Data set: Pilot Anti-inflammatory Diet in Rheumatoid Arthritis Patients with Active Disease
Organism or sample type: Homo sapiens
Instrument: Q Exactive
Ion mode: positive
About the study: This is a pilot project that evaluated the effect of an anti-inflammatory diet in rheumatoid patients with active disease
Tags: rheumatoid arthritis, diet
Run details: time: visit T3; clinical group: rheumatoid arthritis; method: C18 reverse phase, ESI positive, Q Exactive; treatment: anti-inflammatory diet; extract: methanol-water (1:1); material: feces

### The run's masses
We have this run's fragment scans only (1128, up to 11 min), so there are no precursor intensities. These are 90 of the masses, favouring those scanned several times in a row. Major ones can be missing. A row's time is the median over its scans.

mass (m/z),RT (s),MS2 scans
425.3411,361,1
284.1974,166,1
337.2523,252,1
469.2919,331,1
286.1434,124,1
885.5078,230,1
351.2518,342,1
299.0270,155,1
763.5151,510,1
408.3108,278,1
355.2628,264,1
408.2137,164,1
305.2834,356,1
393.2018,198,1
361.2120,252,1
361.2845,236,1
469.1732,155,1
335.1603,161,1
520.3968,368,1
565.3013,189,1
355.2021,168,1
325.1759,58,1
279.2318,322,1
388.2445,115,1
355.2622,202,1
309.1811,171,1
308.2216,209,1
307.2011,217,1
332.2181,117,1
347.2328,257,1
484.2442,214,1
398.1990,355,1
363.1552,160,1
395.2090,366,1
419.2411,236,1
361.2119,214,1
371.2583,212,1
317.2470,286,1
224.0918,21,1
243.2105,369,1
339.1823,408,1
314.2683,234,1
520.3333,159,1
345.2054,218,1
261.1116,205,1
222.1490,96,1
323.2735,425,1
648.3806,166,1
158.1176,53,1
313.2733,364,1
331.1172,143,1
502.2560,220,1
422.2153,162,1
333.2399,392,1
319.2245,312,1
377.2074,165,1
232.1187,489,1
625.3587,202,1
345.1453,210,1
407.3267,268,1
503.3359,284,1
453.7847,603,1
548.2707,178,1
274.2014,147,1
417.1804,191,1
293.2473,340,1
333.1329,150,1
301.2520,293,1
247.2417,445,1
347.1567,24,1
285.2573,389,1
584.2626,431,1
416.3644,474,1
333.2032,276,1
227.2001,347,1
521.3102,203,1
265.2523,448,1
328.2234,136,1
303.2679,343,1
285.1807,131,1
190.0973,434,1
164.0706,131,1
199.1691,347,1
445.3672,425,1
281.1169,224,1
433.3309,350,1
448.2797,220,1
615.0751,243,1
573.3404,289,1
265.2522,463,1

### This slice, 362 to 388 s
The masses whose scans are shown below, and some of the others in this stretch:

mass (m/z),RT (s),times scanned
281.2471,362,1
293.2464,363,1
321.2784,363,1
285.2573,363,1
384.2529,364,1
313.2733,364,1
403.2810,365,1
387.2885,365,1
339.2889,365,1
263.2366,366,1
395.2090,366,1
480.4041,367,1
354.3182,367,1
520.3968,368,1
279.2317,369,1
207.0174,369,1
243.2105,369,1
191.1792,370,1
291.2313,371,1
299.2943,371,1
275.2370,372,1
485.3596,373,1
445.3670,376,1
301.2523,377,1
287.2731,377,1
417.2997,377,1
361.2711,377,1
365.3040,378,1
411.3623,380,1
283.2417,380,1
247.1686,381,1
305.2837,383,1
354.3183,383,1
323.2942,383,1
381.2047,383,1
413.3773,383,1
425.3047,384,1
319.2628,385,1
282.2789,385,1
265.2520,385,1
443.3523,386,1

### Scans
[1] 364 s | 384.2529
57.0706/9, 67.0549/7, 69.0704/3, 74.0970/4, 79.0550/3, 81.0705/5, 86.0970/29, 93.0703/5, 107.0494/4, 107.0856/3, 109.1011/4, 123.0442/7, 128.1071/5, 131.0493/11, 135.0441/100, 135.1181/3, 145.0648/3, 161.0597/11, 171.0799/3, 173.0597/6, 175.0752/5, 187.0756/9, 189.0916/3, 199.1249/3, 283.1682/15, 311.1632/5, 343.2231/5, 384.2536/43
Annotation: Putatively guineensine (C24H33NO3, [M+H]+): CC(C)CNC(=O)C=CC=CCCCCCCC=Cc1ccc2c(c1)OCO2 Chain isomers are possible. (Organoheterocyclic compounds > Benzodioxoles).
Fragment ions: 384.2536 = C24H34NO3+ precursor | 189.0916 = C12H13O2+ | 187.0756 = C12H11O2+ | 175.0752 = C11H11O2+ | 173.0597 = C11H9O2+ | 161.0597 = C10H9O2+ | 135.0441 = C8H7O2+ | 131.0493 = C9H7O+ | 128.1071 = C7H14NO+ | 123.0442 = C7H7O2+ | 109.1011 = C8H13+ | 107.0494 = C7H7O+ | 86.0970 = C5H12N+ | 81.0705 = C6H9+ | 74.0970 = C4H12N+ | 67.0549 = C5H7+ | 57.0706 = C4H9+

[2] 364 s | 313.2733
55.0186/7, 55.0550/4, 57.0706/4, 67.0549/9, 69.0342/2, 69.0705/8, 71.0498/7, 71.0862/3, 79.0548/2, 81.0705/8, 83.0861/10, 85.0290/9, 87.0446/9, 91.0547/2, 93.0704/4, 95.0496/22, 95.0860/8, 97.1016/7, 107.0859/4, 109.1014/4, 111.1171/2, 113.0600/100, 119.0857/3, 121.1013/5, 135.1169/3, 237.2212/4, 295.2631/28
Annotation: Ion formula C19H37O3+; adduct and structure open. Estimated probability 0.99.
Fragment ions: 295.2631 = C19H35O2+ (H2O lost) | 237.2212 = C16H29O+ (C3H8O2 lost) | 121.1013 = C9H13+ | 113.0600 = C6H9O2+ | 97.1016 = C7H13+ | 95.0860 = C7H11+ | 95.0496 = C6H7O+ | 87.0446 = C4H7O2+ | 85.0290 = C4H5O2+ | 83.0861 = C6H11+ | 81.0705 = C6H9+ | 71.0498 = C4H7O+ | 69.0705 = C5H9+ | 67.0549 = C5H7+ | 55.0550 = C4H7+ | 55.0186 = C3H3O+

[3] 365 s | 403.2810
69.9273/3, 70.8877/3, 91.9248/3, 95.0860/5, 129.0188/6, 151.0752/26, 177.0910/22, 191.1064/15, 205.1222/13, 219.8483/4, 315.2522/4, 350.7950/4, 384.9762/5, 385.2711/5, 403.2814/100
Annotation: Neutral losses: H2O to 385.2711. Ranked ion formulas (unconfirmed): C20H39N2O6+ 0.55; C23H40NaO4+ 0.11. The first would be C20H38N2O6 as [M+H]+. If C20H39N2O6+: fragment formulas: 385.2711 C20H37N2O5+, 205.1222 C13H17O2+, 191.1064 C12H15O2+, 177.0910 C11H13O2+, 151.0752 C9H11O2+, 129.0188 C5H5O4+, 95.0860 C7H11+. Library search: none.

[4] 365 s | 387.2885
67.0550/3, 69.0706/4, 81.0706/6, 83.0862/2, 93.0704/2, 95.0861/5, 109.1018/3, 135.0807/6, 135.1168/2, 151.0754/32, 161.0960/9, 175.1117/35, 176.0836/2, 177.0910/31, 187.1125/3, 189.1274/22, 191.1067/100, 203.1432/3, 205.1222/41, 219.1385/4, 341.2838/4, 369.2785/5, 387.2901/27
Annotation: Ion formula probably C25H39O3+. Estimated probability 0.89.
Fragment ions: 387.2901 = C25H39O3+ precursor | 369.2785 = C25H37O2+ (H2O lost) | 219.1385 = C14H19O2+ | 205.1222 = C13H17O2+ | 191.1067 = C12H15O2+ | 189.1274 = C13H17O+ | 177.0910 = C11H13O2+ | 175.1117 = C12H15O+ | 161.0960 = C11H13O+ | 151.0754 = C9H11O2+ | 135.0807 = C9H11O+ | 95.0861 = C7H11+ | 81.0706 = C6H9+

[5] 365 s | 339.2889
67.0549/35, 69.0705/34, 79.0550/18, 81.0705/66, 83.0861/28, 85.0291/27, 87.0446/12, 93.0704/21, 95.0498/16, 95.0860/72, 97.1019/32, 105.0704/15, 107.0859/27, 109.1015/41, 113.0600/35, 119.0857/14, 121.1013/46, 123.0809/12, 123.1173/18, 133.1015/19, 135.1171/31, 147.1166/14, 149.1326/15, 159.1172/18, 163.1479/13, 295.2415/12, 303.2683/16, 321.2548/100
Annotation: Ion formula C21H39O3+; adduct and structure open. Estimated probability 0.93.
Fragment ions: 303.2683 = C21H35O+ (2 H2O lost) | 163.1479 = C12H19+ | 159.1172 = C12H15+ | 149.1326 = C11H17+ | 147.1166 = C11H15+ | 135.1171 = C10H15+ | 133.1015 = C10H13+ | 123.1173 = C9H15+ | 123.0809 = C8H11O+ | 121.1013 = C9H13+ | 119.0857 = C9H11+ | 113.0600 = C6H9O2+ | 109.1015 = C8H13+ | 107.0859 = C8H11+ | 105.0704 = C8H9+ | 97.1019 = C7H13+ | 95.0860 = C7H11+ | 95.0498 = C6H7O+ | 93.0704 = C7H9+ | 87.0446 = C4H7O2+ | 85.0291 = C4H5O2+ | 83.0861 = C6H11+ | 81.0705 = C6H9+ | 79.0550 = C6H7+ | 69.0705 = C5H9+ | 67.0549 = C5H7+

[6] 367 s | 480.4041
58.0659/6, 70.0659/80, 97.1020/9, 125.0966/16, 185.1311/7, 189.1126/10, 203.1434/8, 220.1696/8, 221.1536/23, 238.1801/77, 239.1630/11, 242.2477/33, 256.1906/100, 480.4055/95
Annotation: Ion formula probably C29H54NO4+. Estimated probability 0.75.
Fragment ions: 480.4055 = C29H54NO4+ precursor | 256.1906 = C14H26NO3+ | 242.2477 = C15H32NO+ | 238.1801 = C14H24NO2+ | 221.1536 = C14H21O2+ | 220.1696 = C14H22NO+ | 203.1434 = C14H19O+ | 189.1126 = C9H17O4+ | 125.0966 = C8H13O+ | 97.1020 = C7H13+ | 70.0659 = C4H8N+ | 58.0659 = C3H8N+

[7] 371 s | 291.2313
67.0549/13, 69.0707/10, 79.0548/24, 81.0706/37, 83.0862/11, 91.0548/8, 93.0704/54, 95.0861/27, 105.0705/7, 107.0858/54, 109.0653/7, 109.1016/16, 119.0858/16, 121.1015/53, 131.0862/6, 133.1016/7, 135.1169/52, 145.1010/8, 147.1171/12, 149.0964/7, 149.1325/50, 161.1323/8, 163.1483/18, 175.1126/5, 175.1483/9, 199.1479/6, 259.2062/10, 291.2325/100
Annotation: Ion formula C19H31O2+; adduct and structure open. Estimated probability 1.00. Likely class: Fatty Acyls.
Fragment ions: 291.2325 = C19H31O2+ precursor | 259.2062 = C18H27O+ (CH4O lost) | 175.1483 = C13H19+ | 175.1126 = C12H15O+ | 163.1483 = C12H19+ | 161.1323 = C12H17+ | 149.1325 = C11H17+ | 149.0964 = C10H13O+ | 147.1171 = C11H15+ | 145.1010 = C11H13+ | 135.1169 = C10H15+ | 133.1016 = C10H13+ | 131.0862 = C10H11+ | 121.1015 = C9H13+ | 119.0858 = C9H11+ | 109.1016 = C8H13+ | 109.0653 = C7H9O+ | 107.0858 = C8H11+ | 105.0705 = C8H9+ | 95.0861 = C7H11+ | 93.0704 = C7H9+ | 91.0548 = C7H7+ | 83.0862 = C6H11+ | 81.0706 = C6H9+ | 79.0548 = C6H7+ | 69.0707 = C5H9+ | 67.0549 = C5H7+

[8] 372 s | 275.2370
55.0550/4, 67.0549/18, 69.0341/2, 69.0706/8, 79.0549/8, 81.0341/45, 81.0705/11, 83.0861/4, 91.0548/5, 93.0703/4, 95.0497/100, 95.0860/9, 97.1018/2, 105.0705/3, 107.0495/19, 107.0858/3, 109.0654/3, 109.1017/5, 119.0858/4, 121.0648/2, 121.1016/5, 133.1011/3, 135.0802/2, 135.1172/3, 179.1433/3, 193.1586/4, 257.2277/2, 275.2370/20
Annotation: Ion formula C19H31O+; adduct and structure open. Estimated probability 0.99.
Fragment ions: 275.2370 = C19H31O+ precursor | 193.1586 = C13H21O+ (C6H10 lost) | 121.1016 = C9H13+ | 119.0858 = C9H11+ | 109.1017 = C8H13+ | 107.0495 = C7H7O+ | 95.0860 = C7H11+ | 95.0497 = C6H7O+ | 93.0703 = C7H9+ | 91.0548 = C7H7+ | 83.0861 = C6H11+ | 81.0705 = C6H9+ | 81.0341 = C5H5O+ | 79.0549 = C6H7+ | 69.0706 = C5H9+ | 67.0549 = C5H7+

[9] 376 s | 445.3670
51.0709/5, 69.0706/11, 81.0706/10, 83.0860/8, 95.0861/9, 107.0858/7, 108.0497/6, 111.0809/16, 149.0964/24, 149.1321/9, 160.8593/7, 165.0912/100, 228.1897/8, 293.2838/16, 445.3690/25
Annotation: Ion formula C29H49O3+; adduct and structure open. Estimated probability 1.00. Likely class: Prenol lipids.
Fragment ions: 445.3690 = C29H49O3+ precursor | 293.2838 = C20H37O+ | 165.0912 = C10H13O2+ | 149.1321 = C11H17+ | 149.0964 = C10H13O+ | 111.0809 = C7H11O+ | 107.0858 = C8H11+ | 95.0861 = C7H11+ | 83.0860 = C6H11+ | 81.0706 = C6H9+ | 69.0706 = C5H9+

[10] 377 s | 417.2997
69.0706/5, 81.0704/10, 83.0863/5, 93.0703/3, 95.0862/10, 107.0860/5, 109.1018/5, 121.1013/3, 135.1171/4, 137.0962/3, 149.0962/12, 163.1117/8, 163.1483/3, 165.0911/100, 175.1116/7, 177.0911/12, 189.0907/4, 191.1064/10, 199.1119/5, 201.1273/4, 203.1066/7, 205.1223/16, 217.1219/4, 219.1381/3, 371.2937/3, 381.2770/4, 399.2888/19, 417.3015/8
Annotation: Ion formula C26H41O4+; adduct and structure open. Estimated probability 1.00. Likely class: Prenol lipids.
Fragment ions: 417.3015 = C26H41O4+ precursor | 399.2888 = C26H39O3+ (H2O lost) | 217.1219 = C14H17O2+ | 205.1223 = C13H17O2+ | 203.1066 = C13H15O2+ | 199.1119 = C14H15O+ | 191.1064 = C12H15O2+ | 177.0911 = C11H13O2+ | 175.1116 = C12H15O+ | 165.0911 = C10H13O2+ | 163.1117 = C11H15O+ | 149.0962 = C10H13O+ | 109.1018 = C8H13+ | 107.0860 = C8H11+ | 95.0862 = C7H11+ | 83.0863 = C6H11+ | 81.0704 = C6H9+ | 69.0706 = C5H9+

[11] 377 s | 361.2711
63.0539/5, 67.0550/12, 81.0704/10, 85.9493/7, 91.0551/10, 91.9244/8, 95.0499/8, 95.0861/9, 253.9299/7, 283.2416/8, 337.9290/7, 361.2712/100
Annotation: Ion formula probably C21H38NaO3+. Estimated probability 0.62.
Chance of each structure for C21H38O3 [M+Na]+: Glycidyl oleate, CCCCCCCCC=CCCCCCCCC(=O)OCC1CO1, p=0.18 | other, p=0.82
Fragment ions: 361.2712 = C21H38NaO3+ precursor | 95.0861 = C7H11+ | 95.0499 = C6H7O+ | 91.0551 = C7H7+ | 81.0704 = C6H9+ | 67.0550 = C5H7+

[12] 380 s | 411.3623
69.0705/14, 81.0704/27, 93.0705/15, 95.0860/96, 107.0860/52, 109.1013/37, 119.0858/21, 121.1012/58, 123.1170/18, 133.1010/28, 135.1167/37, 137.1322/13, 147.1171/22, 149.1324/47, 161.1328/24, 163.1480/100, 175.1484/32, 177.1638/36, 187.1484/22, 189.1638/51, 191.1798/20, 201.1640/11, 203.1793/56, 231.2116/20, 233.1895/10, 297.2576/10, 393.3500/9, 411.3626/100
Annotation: Ion formula C29H47O+; adduct and structure open. Estimated probability 1.00. Likely class: Prenol lipids.
Fragment ions: 411.3626 = C29H47O+ precursor | 297.2576 = C22H33+ | 233.1895 = C16H25O+ | 231.2116 = C17H27+ | 203.1793 = C15H23+ | 201.1640 = C15H21+ | 191.1798 = C14H23+ | 189.1638 = C14H21+ | 187.1484 = C14H19+ | 177.1638 = C13H21+ | 175.1484 = C13H19+ | 163.1480 = C12H19+ | 161.1328 = C12H17+ | 149.1324 = C11H17+ | 147.1171 = C11H15+ | 137.1322 = C10H17+ | 135.1167 = C10H15+ | 133.1010 = C10H13+ | 123.1170 = C9H15+ | 121.1012 = C9H13+ | 119.0858 = C9H11+ | 109.1013 = C8H13+ | 107.0860 = C8H11+ | 95.0860 = C7H11+ | 93.0705 = C7H9+ | 81.0704 = C6H9+ | 69.0705 = C5H9+

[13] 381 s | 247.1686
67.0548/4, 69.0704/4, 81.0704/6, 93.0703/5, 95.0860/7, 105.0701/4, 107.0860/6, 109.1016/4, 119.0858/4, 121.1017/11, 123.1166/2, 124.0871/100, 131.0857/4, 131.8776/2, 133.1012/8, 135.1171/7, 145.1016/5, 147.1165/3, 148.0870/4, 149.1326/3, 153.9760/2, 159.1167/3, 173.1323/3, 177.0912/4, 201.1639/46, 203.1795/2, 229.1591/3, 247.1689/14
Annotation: The ion at 124.0871 would be the monomer if this is a proton-bound dimer. Neutral losses: CH2O2 to 201.1639. Low-mass fragments fit 145.1016 C11H13+, 135.1171 C10H15+, 133.1012 C10H13+, 124.0871 C6H10N3+, 121.1017 C9H13+, 107.0860 C8H11+, 95.0860 C7H11+, 81.0704 C6H9+. No confident formula. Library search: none.

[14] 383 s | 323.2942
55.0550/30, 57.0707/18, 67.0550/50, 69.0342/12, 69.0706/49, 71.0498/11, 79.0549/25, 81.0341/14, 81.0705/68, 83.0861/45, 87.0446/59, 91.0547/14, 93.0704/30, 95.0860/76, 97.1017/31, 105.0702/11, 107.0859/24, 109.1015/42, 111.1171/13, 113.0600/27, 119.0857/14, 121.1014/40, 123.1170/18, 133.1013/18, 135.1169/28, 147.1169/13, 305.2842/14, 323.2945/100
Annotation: Ion formula C21H39O2+; adduct and structure open. Estimated probability 1.00. Likely class: Fatty Acyls.
Fragment ions: 323.2945 = C21H39O2+ precursor | 305.2842 = C21H37O+ (H2O lost) | 147.1169 = C11H15+ | 135.1169 = C10H15+ | 133.1013 = C10H13+ | 123.1170 = C9H15+ | 121.1014 = C9H13+ | 119.0857 = C9H11+ | 113.0600 = C6H9O2+ | 111.1171 = C8H15+ | 109.1015 = C8H13+ | 107.0859 = C8H11+ | 105.0702 = C8H9+ | 97.1017 = C7H13+ | 95.0860 = C7H11+ | 93.0704 = C7H9+ | 91.0547 = C7H7+ | 87.0446 = C4H7O2+ | 83.0861 = C6H11+ | 81.0705 = C6H9+ | 81.0341 = C5H5O+ | 79.0549 = C6H7+ | 71.0498 = C4H7O+ | 69.0706 = C5H9+ | 69.0342 = C4H5O+ | 67.0550 = C5H7+ | 57.0707 = C4H9+ | 55.0550 = C4H7+

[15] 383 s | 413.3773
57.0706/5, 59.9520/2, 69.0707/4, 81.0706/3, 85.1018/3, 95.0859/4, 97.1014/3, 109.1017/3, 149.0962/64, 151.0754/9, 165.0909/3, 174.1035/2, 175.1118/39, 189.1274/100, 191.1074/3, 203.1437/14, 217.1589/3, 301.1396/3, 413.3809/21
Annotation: Ion formula probably C29H49O+. Estimated probability 0.74.
Fragment ions: 413.3809 = C29H49O+ precursor | 203.1437 = C14H19O+ | 189.1274 = C13H17O+ | 175.1118 = C12H15O+ | 149.0962 = C10H13O+ | 69.0707 = C5H9+ | 57.0706 = C4H9+

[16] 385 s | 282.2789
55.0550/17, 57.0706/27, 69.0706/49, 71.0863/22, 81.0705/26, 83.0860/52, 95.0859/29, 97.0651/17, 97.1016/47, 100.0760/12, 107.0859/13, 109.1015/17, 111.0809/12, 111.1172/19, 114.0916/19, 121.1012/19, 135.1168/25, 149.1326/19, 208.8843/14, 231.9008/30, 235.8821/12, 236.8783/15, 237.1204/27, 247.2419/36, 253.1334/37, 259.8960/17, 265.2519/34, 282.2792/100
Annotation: Tentatively the lipid FA 18:1 amide (C18H35NO, [M+H]+). Estimated probability 0.53.
Fragment ions: 282.2792 = C18H36NO+ precursor | 247.2419 = C18H31+ (H2O + NH3 lost) | 149.1326 = C11H17+ | 135.1168 = C10H15+ | 121.1012 = C9H13+ | 114.0916 = C6H12NO+ | 111.1172 = C8H15+ | 111.0809 = C7H11O+ | 109.1015 = C8H13+ | 107.0859 = C8H11+ | 100.0760 = C5H10NO+ | 97.1016 = C7H13+ | 97.0651 = C6H9O+ | 95.0859 = C7H11+ | 83.0860 = C6H11+ | 81.0705 = C6H9+ | 71.0863 = C5H11+ | 69.0706 = C5H9+ | 57.0706 = C4H9+ | 55.0550 = C4H7+

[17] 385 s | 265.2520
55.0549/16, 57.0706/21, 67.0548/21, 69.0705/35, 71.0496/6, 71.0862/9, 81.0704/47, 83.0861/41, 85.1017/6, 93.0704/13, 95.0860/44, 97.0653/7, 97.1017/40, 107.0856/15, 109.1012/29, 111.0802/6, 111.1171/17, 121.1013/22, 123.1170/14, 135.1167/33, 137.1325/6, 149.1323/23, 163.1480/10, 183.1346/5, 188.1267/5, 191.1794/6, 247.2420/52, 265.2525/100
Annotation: Comes out with scan 16, and together they fit one molecule, C18H35NO, as [M+H]+ there and [M+H-NH3]+ here. So this ion is probably C18H33O+.
Fragment ions: 265.2525 = C18H33O+ precursor | 247.2420 = C18H31+ (H2O lost) | 191.1794 = C14H23+ (C4H10O lost) | 163.1480 = C12H19+ | 149.1323 = C11H17+ | 137.1325 = C10H17+ | 135.1167 = C10H15+ | 123.1170 = C9H15+ | 121.1013 = C9H13+ | 111.1171 = C8H15+ | 111.0802 = C7H11O+ | 109.1012 = C8H13+ | 107.0856 = C8H11+ | 97.1017 = C7H13+ | 97.0653 = C6H9O+ | 95.0860 = C7H11+ | 93.0704 = C7H9+ | 85.1017 = C6H13+ | 83.0861 = C6H11+ | 81.0704 = C6H9+ | 71.0862 = C5H11+ | 71.0496 = C4H7O+ | 69.0705 = C5H9+ | 67.0548 = C5H7+ | 57.0706 = C4H9+ | 55.0549 = C4H7+

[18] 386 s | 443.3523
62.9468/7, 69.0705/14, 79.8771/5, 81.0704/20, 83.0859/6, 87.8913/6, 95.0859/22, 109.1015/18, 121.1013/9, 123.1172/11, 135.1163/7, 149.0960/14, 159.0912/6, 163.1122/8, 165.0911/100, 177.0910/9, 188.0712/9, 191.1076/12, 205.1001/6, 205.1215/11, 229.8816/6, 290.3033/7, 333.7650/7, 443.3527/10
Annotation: Ion formula C29H47O3+; adduct and structure open. Estimated probability 1.00. Likely class: Prenol lipids.
Fragment ions: 443.3527 = C29H47O3+ precursor | 191.1076 = C12H15O2+ | 177.0910 = C11H13O2+ | 165.0911 = C10H13O2+ | 163.1122 = C11H15O+ | 149.0960 = C10H13O+ | 135.1163 = C10H15+ | 123.1172 = C9H15+ | 121.1013 = C9H13+ | 109.1015 = C8H13+ | 95.0859 = C7H11+ | 83.0859 = C6H11+ | 81.0704 = C6H9+ | 69.0705 = C5H9+

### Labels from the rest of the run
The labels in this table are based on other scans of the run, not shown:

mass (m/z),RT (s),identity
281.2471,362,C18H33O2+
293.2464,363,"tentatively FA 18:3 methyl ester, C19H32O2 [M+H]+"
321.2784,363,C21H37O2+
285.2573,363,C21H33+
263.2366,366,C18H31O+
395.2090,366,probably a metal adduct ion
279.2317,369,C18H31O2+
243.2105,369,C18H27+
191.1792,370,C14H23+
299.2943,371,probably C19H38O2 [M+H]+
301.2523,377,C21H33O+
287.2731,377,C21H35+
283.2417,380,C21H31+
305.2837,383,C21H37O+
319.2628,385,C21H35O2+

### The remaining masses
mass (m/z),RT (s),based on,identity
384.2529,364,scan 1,"putatively guineensine or an isomer, C24H33NO3 [M+H]+"
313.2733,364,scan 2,C19H37O3+
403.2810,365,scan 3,unknown
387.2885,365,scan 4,tentatively C25H39O3+
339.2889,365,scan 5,C21H39O3+
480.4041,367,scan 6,tentatively C29H54NO4+
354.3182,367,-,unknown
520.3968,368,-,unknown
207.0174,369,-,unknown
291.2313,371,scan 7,C19H31O2+
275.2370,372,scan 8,C19H31O+
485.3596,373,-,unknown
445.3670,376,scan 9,C29H49O3+
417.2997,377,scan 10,C26H41O4+
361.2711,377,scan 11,tentatively C21H38NaO3+
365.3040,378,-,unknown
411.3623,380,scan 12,C29H47O+
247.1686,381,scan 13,unknown
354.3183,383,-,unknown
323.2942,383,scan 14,C21H39O2+
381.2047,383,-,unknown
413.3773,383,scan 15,tentatively C29H49O+
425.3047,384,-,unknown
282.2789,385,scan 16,"tentatively FA 18:1 amide, C18H35NO [M+H]+, usually a lab contaminant"
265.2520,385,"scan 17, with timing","probably [M+H-NH3]+ of the molecule that gives 282.2789 (tentatively FA 18:1 amide), usually a lab contaminant"
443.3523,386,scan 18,C29H47O3+

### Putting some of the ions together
- At 385 s, 2 masses probably come from one molecule, tentatively FA 18:1 amide (C18H35NO), usually a lab contaminant: 282.2789 [M+H]+ and 265.2520 [M+H-NH3]+.